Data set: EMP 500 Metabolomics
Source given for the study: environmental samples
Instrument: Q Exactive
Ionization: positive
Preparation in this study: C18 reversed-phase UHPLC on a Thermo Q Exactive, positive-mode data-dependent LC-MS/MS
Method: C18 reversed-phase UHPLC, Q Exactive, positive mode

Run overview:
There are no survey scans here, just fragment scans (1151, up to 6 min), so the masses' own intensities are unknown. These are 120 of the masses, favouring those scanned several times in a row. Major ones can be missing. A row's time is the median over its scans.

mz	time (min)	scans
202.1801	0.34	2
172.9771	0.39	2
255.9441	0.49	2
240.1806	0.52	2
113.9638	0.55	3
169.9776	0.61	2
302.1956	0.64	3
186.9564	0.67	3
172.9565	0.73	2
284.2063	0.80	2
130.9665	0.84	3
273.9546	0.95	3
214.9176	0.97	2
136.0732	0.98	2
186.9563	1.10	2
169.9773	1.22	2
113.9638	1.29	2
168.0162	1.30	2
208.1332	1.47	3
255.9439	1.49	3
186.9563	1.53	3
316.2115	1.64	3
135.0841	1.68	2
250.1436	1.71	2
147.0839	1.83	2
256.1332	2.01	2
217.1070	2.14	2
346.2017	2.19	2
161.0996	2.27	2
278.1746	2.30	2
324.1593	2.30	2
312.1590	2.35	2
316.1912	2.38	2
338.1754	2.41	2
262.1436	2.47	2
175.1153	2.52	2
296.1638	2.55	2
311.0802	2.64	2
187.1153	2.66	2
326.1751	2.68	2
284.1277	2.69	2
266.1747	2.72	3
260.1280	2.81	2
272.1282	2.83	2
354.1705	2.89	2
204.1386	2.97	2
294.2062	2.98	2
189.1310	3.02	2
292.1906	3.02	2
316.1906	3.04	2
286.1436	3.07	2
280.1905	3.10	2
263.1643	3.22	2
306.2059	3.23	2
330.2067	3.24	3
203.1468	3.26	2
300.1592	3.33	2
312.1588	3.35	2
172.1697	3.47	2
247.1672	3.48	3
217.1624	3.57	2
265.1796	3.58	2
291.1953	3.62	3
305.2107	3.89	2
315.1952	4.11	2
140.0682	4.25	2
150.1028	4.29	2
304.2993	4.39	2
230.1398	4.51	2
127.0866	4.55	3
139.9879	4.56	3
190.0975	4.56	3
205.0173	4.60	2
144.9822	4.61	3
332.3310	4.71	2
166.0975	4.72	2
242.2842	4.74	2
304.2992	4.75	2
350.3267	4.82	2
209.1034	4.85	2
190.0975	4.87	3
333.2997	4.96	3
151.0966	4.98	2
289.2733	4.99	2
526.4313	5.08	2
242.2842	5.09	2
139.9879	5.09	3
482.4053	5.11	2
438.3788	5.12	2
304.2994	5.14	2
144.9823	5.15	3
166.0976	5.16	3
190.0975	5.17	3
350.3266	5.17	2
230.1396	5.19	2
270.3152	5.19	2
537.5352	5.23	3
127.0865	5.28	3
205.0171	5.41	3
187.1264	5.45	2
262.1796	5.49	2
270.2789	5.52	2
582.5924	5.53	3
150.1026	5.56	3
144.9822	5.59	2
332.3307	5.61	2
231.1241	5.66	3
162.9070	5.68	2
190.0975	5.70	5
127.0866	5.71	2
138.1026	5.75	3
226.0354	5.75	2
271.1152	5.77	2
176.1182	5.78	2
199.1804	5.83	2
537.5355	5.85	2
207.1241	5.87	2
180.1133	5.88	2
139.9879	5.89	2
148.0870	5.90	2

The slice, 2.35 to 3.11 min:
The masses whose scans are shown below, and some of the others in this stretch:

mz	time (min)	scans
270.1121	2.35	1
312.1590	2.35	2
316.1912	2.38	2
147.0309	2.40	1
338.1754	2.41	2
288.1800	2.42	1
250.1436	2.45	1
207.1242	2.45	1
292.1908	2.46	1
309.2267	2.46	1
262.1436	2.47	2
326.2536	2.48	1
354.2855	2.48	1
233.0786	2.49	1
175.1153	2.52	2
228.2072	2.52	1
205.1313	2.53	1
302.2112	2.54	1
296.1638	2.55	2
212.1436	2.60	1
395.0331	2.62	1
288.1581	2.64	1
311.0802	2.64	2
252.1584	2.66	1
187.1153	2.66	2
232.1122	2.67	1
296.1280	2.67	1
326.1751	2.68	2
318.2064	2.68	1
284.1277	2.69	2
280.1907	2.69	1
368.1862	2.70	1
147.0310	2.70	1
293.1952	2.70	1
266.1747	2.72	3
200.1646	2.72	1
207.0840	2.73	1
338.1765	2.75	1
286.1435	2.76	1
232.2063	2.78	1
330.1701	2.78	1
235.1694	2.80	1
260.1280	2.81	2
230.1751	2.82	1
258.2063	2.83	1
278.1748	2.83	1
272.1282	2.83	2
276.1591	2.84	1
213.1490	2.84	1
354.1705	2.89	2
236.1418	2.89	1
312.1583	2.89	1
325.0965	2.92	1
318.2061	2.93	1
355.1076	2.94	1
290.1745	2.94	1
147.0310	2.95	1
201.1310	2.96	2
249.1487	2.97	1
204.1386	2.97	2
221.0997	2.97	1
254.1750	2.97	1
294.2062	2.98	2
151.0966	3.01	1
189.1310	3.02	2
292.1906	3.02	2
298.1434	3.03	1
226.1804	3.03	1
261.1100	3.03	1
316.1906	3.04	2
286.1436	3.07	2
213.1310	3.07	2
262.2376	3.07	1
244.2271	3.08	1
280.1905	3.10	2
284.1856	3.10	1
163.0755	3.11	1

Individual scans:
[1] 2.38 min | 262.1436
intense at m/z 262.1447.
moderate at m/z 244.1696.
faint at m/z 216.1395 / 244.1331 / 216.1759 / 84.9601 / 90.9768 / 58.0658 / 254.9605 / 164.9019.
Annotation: Best ion formula, uncertain: C15H20NO3+.

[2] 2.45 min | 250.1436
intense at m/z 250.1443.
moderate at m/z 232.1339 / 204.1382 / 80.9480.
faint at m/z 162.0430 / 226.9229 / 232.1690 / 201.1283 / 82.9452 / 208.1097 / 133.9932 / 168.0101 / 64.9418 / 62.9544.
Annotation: The ion is C14H20NO3+.

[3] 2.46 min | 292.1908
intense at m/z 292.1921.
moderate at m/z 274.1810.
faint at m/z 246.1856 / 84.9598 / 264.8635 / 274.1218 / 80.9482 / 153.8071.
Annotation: The ion is C17H26NO3+. Estimated probability 0.99.
Peak formulas, by exact mass: 292.1921 = C17H26NO3+ precursor; 274.1810 = C17H24NO2+ (H2O lost); 246.1856 = C16H24NO+ (CH2O2 lost)

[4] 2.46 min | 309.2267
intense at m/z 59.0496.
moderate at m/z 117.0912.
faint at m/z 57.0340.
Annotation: C15H33O6+; most likely C15H32O6 as [M+H]+. No structure assigned. Estimated probability 1.00. Likely class: Organooxygen compounds.
Peak formulas, by exact mass: 117.0912 = C6H13O2+; 59.0496 = C3H7O+; 57.0340 = C3H5O+
Candidates for C15H32O6 [M+H]+, with the chance of each: PPG (5), CC(O)COC(C)COC(C)COC(C)COC(C)CO 0.28; CC(O)COCC(C)OC(C)COCC(C)OC(C)CO 0.08; CC(O)COC(C)COCC(C)OCC(C)OCC(C)O 0.04; OCCCOCCCOCCCOCCCOCCCO 0.03; none of these 0.57

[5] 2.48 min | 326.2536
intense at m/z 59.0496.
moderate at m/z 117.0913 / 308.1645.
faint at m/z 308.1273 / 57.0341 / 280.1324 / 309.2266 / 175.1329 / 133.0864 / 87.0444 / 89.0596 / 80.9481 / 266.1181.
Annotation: Elutes with scan 4, and the two masses fit one molecule, C15H32O6, as [M+H]+ there and [M+NH4]+ here. Tentatively PPG (5), CC(O)COC(C)COC(C)COC(C)COC(C)CO (C15H32O6, [M+NH4]+). Estimated probability 0.69. Likely class: Organooxygen compounds.
Peak formulas, by exact mass: 309.2266 = C15H33O6+ (NH3 lost); 175.1329 = C9H19O3+; 117.0913 = C6H13O2+; 59.0496 = C3H7O+; 57.0341 = C3H5O+
Candidates for C15H32O6 [M+NH4]+, with the chance of each: PPG (5), CC(O)COC(C)COC(C)COC(C)COC(C)CO 0.69; OCCCOCCCOCCCOCCCOCCCO 0.09; CC(O)COCC(C)OC(C)COCC(C)OC(C)CO 0.03; none of these 0.19

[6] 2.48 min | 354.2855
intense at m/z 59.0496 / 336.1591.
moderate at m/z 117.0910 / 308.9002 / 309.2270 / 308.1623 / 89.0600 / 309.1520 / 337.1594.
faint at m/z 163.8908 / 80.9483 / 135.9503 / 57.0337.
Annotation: C17H40NO6+; most likely C17H36O6 as [M+NH4]+. No structure assigned. Estimated probability 0.88. Likely class: Organooxygen compounds. This scan alone may not settle the call.
Peak formulas, by exact mass: 309.2270 = C15H33O6+ (C2H7N lost); 117.0910 = C6H13O2+; 89.0600 = C4H9O2+; 59.0496 = C3H7O+; 57.0337 = C3H5O+
Candidates for C17H36O6 [M+NH4]+, with the chance of each: CCOCC(C)OCC(C)OCC(C)OCC(C)OCC(C)O 0.37; CCOC(C)COC(C)COC(C)COC(C)COC(C)CO 0.24; none of these 0.39

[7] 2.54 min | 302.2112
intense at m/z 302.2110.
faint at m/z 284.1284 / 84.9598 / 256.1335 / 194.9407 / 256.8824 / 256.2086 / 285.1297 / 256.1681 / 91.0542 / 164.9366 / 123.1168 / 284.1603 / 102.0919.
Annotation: By mass alone: 123.1168 C9H15+, 102.0919 C5H12NO+, 91.0542 C7H7+. Possible markers: 91.0542 (benzyl or tropylium).

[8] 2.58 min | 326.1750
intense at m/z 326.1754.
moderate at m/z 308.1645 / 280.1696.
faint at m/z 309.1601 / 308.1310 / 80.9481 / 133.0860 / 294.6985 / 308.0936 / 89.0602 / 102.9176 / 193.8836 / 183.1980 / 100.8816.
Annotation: Best ion formula, uncertain: C20H24NO3+.

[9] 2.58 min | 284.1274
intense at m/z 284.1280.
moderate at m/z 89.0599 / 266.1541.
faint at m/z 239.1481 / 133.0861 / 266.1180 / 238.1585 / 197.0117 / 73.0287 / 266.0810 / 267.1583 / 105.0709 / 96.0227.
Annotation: Best ion formula, uncertain: C17H18NO3+. This spectrum alone may not be enough to confirm it.

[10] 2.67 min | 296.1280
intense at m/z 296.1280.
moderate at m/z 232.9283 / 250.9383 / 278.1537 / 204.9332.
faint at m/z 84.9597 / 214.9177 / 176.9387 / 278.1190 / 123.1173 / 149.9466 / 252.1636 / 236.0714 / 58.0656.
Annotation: By mass alone: 123.1173 C9H15+, 58.0656 C3H8N+.

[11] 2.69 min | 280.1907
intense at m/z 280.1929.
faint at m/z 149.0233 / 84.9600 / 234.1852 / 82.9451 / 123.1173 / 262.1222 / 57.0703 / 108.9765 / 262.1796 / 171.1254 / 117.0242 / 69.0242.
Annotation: The ion is C16H26NO3+. Estimated probability 0.93.
Peak formulas, by exact mass: 280.1929 = C16H26NO3+ precursor; 262.1796 = C16H24NO2+ (H2O lost); 234.1852 = C15H24NO+ (CH2O2 lost); 149.0233 = C8H5O3+; 123.1173 = C9H15+; 57.0703 = C4H9+

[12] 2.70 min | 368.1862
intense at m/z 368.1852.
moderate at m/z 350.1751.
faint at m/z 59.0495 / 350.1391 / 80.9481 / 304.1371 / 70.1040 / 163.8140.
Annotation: Best ion formula, uncertain: C22H26NO4+.

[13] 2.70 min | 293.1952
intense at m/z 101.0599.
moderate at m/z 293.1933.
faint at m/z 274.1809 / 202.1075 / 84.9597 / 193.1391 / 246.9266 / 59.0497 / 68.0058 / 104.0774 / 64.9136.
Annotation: Tentative formulas, best first: C14H29O6+ 0.35.

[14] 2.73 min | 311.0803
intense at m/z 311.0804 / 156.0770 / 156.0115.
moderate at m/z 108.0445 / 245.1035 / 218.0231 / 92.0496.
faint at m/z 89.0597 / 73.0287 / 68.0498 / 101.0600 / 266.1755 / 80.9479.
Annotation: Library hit: Sulfadimethoxine; C12H14N4O4S; [M+H]+; COc1cc(NS(=O)(=O)c2ccc(N)cc2)nc(OC)n1. Could also be Sulfadoxine (COc1ncnc(NS(=O)(=O)c2ccc(N)cc2)c1OC).
Peak formulas, by exact mass: 311.0804 = C12H15N4O4S+ precursor; 245.1035 = C12H13N4O2+ (H2O2S lost); 218.0231 = C6H8N3O4S+ (C6H7N lost); 156.0770 = C6H10N3O2+; 156.0115 = C6H6NO2S+; 108.0445 = C6H6NO+

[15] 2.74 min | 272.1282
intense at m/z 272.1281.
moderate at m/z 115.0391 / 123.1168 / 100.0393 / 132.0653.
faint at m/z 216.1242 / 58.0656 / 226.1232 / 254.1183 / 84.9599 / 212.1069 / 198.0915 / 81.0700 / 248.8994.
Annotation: The ion is C16H18NO3+. Estimated probability 0.96.
Peak formulas, by exact mass: 272.1281 = C16H18NO3+ precursor; 254.1183 = C16H16NO2+ (H2O lost); 226.1232 = C15H16NO+ (CH2O2 lost); 212.1069 = C14H14NO+ (C2H4O2 lost); 198.0915 = C13H12NO+ (C3H6O2 lost); 132.0653 = C5H10NO3+; 115.0391 = C5H7O3+; 100.0393 = C4H6NO2+; 81.0700 = C6H9+; 58.0656 = C3H8N+
Candidates for C16H17NO3 [M+H]+, with the chance of each: O=C(O)CCC1=C2c3ccccc3CCN2C(=O)CC1 0.36; Normorphine, Oc1ccc2c3c1OC1C(O)C=CC4C(C2)NCCC341 0.09; none of these 0.55

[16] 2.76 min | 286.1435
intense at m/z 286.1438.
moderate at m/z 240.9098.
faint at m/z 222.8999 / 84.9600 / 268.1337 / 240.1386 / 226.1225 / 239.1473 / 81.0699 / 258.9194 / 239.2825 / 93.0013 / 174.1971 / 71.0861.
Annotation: Best ion formula, uncertain: C17H20NO3+.

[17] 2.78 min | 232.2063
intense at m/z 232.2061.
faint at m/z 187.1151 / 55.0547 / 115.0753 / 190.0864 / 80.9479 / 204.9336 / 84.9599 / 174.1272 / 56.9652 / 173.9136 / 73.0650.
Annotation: By mass alone: 174.1272 C12H16N+, 55.0547 C4H7+.

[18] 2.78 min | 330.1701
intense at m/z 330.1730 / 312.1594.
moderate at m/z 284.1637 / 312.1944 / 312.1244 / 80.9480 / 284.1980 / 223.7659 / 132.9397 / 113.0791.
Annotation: The ion is C19H24NO4+.

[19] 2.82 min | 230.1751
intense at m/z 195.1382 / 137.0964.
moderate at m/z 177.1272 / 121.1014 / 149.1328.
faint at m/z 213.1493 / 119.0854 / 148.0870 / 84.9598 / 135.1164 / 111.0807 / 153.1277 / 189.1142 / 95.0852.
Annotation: C12H24NO3+; most likely C12H20O3 as [M+NH4]+. No structure assigned. Estimated probability 0.95. Likely class: Lactones.
Peak formulas, by exact mass: 213.1493 = C12H21O3+ (NH3 lost); 195.1382 = C12H19O2+ (H2O + NH3 lost); 177.1272 = C12H17O+ (2 H2O + NH3 lost); 153.1277 = C10H17O+ (C2H7NO2 lost); 149.1328 = C11H17+; 137.0964 = C9H13O+; 135.1164 = C10H15+; 121.1014 = C9H13+; 119.0854 = C9H11+; 111.0807 = C7H11O+

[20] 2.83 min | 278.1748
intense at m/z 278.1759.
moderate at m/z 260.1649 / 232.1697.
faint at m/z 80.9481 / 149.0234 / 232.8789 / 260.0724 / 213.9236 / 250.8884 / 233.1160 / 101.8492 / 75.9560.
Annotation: C16H24NO3+; most likely C16H23NO3 as [M+H]+. No structure assigned. Estimated probability 0.76.
Peak formulas, by exact mass: 278.1759 = C16H24NO3+ precursor; 260.1649 = C16H22NO2+ (H2O lost); 232.1697 = C15H22NO+ (CH2O2 lost); 149.0234 = C8H5O3+
Candidates for C16H23NO3 [M+H]+, with the chance of each: Lycojapodine A, CC1CC2CC(=O)OC3(C1)N1CCCC(=O)C23CCC1 0.06; CC1CC2CC(=O)C3CCCN4C(=O)CCC23C4(O)C1 0.06; CC1CC2CC34C(=O)CCCN3CCCC2(O)C(=O)C14 0.04; Neohuperzinine, CC1CC2C(=O)C(O)C3=CCCN4CCCC32C4(O)C1 0.03; none of these 0.81

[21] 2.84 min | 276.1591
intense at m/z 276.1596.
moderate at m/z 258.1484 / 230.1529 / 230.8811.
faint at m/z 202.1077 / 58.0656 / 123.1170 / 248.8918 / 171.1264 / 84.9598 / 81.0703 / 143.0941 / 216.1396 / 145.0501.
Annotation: The ion is C16H22NO3+. Estimated probability 0.91.
Peak formulas, by exact mass: 276.1596 = C16H22NO3+ precursor; 258.1484 = C16H20NO2+ (H2O lost); 230.1529 = C15H20NO+ (CH2O2 lost); 216.1396 = C14H18NO+ (C2H4O2 lost); 123.1170 = C9H15+; 81.0703 = C6H9+; 58.0656 = C3H8N+

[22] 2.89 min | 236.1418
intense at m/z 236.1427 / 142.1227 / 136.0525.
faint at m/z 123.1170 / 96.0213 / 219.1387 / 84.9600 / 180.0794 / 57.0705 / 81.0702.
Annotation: Best ion formula, uncertain: C11H23ClNO2+. This scan alone may not settle the call. Estimated probability 0.69.
Peak formulas, by exact mass: 236.1427 = C11H23ClNO2+ precursor; 142.1227 = C8H16NO+ (C3H7ClO lost); 136.0525 = C5H11ClNO+; 123.1170 = C9H15+; 96.0213 = C2H7ClNO+
Candidates for C11H22ClNO2 [M+H]+, with the chance of each: CC1(C)CC(O)CC(C)(C)N1OCCCl (in silico) 0.12; none of these 0.88

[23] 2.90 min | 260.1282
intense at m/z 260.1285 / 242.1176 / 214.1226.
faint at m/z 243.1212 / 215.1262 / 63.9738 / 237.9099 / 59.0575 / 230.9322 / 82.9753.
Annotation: C15H18NO3+; most likely C15H17NO3 as [M+H]+. No structure assigned. Estimated probability 0.86.
Peak formulas, by exact mass: 260.1285 = C15H18NO3+ precursor; 242.1176 = C15H16NO2+ (H2O lost); 214.1226 = C14H16NO+ (CH2O2 lost)

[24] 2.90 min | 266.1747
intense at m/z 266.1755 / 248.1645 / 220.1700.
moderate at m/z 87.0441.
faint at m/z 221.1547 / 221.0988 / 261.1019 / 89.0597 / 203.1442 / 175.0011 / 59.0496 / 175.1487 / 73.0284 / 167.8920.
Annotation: The ion is C15H24NO3+. Estimated probability 1.00.
Peak formulas, by exact mass: 266.1755 = C15H24NO3+ precursor; 248.1645 = C15H22NO2+ (H2O lost); 221.1547 = C14H21O2+ (CH3NO lost); 220.1700 = C14H22NO+ (CH2O2 lost); 203.1442 = C14H19O+ (CH5NO2 lost); 175.1487 = C13H19+ (C2H5NO3 lost); 87.0441 = C4H7O2+; 73.0284 = C3H5O2+; 59.0496 = C3H7O+

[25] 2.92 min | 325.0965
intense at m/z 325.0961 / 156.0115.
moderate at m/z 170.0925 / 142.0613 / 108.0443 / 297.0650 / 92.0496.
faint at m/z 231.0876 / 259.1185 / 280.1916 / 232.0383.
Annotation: C13H17N4O4S+; most likely C13H16N4O4S as [M+H]+. No structure assigned. Estimated probability 1.00.
Peak formulas, by exact mass: 325.0961 = C13H17N4O4S+ precursor; 297.0650 = C11H13N4O4S+ (C2H4 lost); 259.1185 = C13H15N4O2+ (H2O2S lost); 231.0876 = C11H11N4O2+ (C2H6O2S lost); 170.0925 = C7H12N3O2+; 156.0115 = C6H6NO2S+; 142.0613 = C5H8N3O2+; 108.0443 = C6H6NO+; 92.0496 = C6H6N+
Candidates for C13H16N4O4S [M+H]+, with the chance of each: CCOc1nc(NS(=O)(=O)c2ccc(N)cc2)cc(OC)n1 (in silico) 0.09; CCOc1cc(NS(=O)(=O)c2ccc(N)cc2)nc(OC)n1 (in silico) 0.05; CCOc1cc(OC)nc(NS(=O)(=O)c2ccc(N)cc2)n1 (in silico) 0.03; none of these 0.83

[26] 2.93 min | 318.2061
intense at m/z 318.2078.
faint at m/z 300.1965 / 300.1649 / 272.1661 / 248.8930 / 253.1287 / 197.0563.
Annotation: The ion is C19H28NO3+.

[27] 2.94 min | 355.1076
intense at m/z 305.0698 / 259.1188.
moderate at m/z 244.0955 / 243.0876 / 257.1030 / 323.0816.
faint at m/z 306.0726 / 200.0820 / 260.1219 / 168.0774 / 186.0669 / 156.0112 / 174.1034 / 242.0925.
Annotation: C14H19N4O5S+; most likely C14H18N4O5S as [M+H]+. No structure assigned. Estimated probability 0.97.
Peak formulas, by exact mass: 323.0816 = C13H15N4O4S+ (CH4O lost); 305.0698 = C13H13N4O3S+; 259.1188 = C13H15N4O2+ (CH4O3S lost); 257.1030 = C13H13N4O2+; 244.0955 = C12H12N4O2+•; 243.0876 = C12H11N4O2+; 242.0925 = C13H12N3O2+; 200.0820 = C11H10N3O+; 186.0669 = C10H8N3O+; 174.1034 = C10H12N3+; 168.0774 = C7H10N3O2+; 156.0112 = C6H6NO2S+

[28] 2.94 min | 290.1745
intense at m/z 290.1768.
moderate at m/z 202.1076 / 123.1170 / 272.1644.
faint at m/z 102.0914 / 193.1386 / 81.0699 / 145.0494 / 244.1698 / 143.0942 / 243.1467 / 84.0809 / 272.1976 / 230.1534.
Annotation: Best ion formula, uncertain: C17H24NO3+. Estimated probability 0.68.
Peak formulas, by exact mass: 290.1768 = C17H24NO3+ precursor; 272.1644 = C17H22NO2+ (H2O lost); 244.1698 = C16H22NO+ (CH2O2 lost); 230.1534 = C15H20NO+ (C2H4O2 lost); 123.1170 = C9H15+; 102.0914 = C5H12NO+; 84.0809 = C5H10N+; 81.0699 = C6H9+

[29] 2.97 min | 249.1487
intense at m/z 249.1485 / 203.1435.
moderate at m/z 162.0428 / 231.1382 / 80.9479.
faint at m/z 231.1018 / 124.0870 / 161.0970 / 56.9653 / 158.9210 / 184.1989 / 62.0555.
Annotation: The ion is C15H21O3+. Estimated probability 0.99.
Peak formulas, by exact mass: 249.1485 = C15H21O3+ precursor; 231.1382 = C15H19O2+ (H2O lost); 203.1435 = C14H19O+ (CH2O2 lost); 161.0970 = C11H13O+ (C4H8O2 lost)
Candidates for C15H20O3 [M+H]+, with the chance of each: Terrecyclic Acid, C=C1C(=O)CC2C3CCC(C(=O)O)C12CC3(C)C 0.16; none of these 0.84

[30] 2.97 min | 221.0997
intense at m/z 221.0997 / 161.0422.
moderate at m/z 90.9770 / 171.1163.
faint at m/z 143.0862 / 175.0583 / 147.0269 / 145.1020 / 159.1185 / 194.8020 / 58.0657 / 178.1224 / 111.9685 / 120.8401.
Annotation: The ion is C13H17OS+. Estimated probability 0.99.
Peak formulas, by exact mass: 221.0997 = C13H17OS+ precursor; 175.0583 = C11H11S+ (C2H6O lost); 171.1163 = C13H15+ (H2OS lost); 161.0422 = C10H9S+ (C3H8O lost); 147.0269 = C9H7S+ (C4H10O lost); 145.1020 = C11H13+ (C2H4OS lost); 143.0862 = C11H11+ (C2H6OS lost)

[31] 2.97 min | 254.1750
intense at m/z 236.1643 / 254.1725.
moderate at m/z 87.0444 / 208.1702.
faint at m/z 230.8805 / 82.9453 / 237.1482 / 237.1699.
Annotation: C14H24NO3+; most likely C14H23NO3 as [M+H]+. No structure assigned. Estimated probability 0.73.
Peak formulas, by exact mass: 254.1725 = C14H24NO3+ precursor; 237.1482 = C14H21O3+ (NH3 lost); 236.1643 = C14H22NO2+ (H2O lost); 208.1702 = C13H22NO+ (CH2O2 lost); 87.0444 = C4H7O2+
Candidates, with the chance of each: Myxofacycline B, CCCCCCCc1cc(CCCC(=O)O)no1 as [M+H]+ 0.10; 4-(5-tert-butyl-2-oxoazepan-1-yl)but-2-enoic acid, CC(C)(C)C1CCC(=O)N(CC=CC(=O)O)CC1 as [M+H]+ 0.06; CC1=C2CCCC3(OCCO3)C2(C)CCC1=O as [M+NH4]+ 0.04; none of these 0.80

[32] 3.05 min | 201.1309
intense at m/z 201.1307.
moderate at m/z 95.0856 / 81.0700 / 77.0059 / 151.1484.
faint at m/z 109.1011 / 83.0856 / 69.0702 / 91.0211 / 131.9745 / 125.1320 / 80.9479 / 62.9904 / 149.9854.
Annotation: The ion is C11H21OS+. Estimated probability 0.99.
Peak formulas, by exact mass: 201.1307 = C11H21OS+ precursor; 151.1484 = C11H19+ (H2OS lost); 125.1320 = C9H17+ (C2H4OS lost); 109.1011 = C8H13+ (C3H8OS lost); 95.0856 = C7H11+; 91.0211 = C3H7OS+; 83.0856 = C6H11+; 81.0700 = C6H9+; 77.0059 = C2H5OS+; 69.0702 = C5H9+; 62.9904 = CH3OS+

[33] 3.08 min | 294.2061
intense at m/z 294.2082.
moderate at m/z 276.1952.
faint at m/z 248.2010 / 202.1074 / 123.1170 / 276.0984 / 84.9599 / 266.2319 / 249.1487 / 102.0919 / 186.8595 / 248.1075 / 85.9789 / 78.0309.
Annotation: The ion is C17H28NO3+. Estimated probability 0.98.
Peak formulas, by exact mass: 294.2082 = C17H28NO3+ precursor; 276.1952 = C17H26NO2+ (H2O lost); 249.1487 = C15H21O3+ (C2H7N lost); 248.2010 = C16H26NO+ (CH2O2 lost); 123.1170 = C9H15+; 102.0919 = C5H12NO+

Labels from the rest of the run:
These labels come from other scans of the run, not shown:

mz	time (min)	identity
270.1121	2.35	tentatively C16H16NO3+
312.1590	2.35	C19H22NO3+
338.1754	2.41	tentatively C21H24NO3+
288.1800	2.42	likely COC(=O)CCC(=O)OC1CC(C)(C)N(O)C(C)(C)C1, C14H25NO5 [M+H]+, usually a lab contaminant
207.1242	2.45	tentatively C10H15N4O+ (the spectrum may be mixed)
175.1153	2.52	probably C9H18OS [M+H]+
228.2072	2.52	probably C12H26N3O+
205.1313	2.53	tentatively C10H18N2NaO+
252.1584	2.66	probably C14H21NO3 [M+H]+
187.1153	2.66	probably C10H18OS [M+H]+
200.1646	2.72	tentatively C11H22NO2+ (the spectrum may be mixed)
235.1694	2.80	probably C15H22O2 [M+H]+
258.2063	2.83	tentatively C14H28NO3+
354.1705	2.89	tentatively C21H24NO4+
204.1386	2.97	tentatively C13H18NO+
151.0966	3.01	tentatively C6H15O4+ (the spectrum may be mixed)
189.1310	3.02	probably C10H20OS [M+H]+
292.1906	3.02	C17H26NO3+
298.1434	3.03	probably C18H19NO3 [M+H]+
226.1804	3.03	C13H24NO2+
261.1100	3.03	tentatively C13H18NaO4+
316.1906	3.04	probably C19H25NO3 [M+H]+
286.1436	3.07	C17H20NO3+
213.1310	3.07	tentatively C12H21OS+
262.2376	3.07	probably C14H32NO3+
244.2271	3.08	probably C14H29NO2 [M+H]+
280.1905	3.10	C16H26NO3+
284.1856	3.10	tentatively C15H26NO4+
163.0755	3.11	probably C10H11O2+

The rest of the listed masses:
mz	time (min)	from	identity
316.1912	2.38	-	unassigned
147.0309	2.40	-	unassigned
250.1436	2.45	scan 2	probably C14H20NO3+
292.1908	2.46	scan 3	C17H26NO3+
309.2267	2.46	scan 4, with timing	probably [M+H]+ of the molecule that gives 326.2536 (tentatively PPG (5)), usually a lab contaminant
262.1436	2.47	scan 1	tentatively C15H20NO3+
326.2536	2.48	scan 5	tentatively PPG (5), C15H32O6 [M+NH4]+, usually a lab contaminant
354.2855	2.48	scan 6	probably C17H36O6 [M+NH4]+
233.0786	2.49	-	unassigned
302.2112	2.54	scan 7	unassigned
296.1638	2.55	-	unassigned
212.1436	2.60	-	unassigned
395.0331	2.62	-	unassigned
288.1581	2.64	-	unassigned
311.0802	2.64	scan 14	putatively Sulfadimethoxine or an isomer, C12H14N4O4S [M+H]+, often an added standard
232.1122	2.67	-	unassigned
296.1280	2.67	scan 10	unassigned
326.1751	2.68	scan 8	tentatively C20H24NO3+
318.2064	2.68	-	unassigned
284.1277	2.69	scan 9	tentatively C17H18NO3+
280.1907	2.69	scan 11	C16H26NO3+
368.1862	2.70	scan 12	tentatively C22H26NO4+
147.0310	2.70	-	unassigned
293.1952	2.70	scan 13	unassigned
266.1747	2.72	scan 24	C15H24NO3+
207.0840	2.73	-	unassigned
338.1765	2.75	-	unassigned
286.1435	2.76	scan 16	tentatively C17H20NO3+
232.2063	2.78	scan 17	unassigned
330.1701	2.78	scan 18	probably C19H24NO4+
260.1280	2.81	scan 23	probably C15H17NO3 [M+H]+
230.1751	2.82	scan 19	probably C12H20O3 [M+NH4]+
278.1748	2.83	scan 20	probably C16H23NO3 [M+H]+
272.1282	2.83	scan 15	C16H18NO3+
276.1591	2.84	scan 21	C16H22NO3+
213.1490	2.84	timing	probably [M+H]+ of the molecule that gives 230.1751 (C12H20O3)
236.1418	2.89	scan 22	tentatively C11H23ClNO2+
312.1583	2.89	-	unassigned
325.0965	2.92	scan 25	probably C13H16N4O4S [M+H]+
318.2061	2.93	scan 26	probably C19H28NO3+
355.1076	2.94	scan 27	probably C14H18N4O5S [M+H]+
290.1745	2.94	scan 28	tentatively C17H24NO3+
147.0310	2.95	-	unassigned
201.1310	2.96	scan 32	C11H21OS+
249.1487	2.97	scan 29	C15H21O3+
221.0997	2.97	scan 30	C13H17OS+
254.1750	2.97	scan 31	probably C14H23NO3 [M+H]+
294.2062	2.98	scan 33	C17H28NO3+

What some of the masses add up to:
- At 2.48 min, 2 masses probably come from one molecule, tentatively PPG (5) (C15H32O6), usually a lab contaminant: 326.2536 [M+NH4]+ and 309.2267 [M+H]+.
- At 2.82 min, 2 masses probably come from one molecule, C12H20O3: 230.1751 [M+NH4]+ and 213.1490 [M+H]+.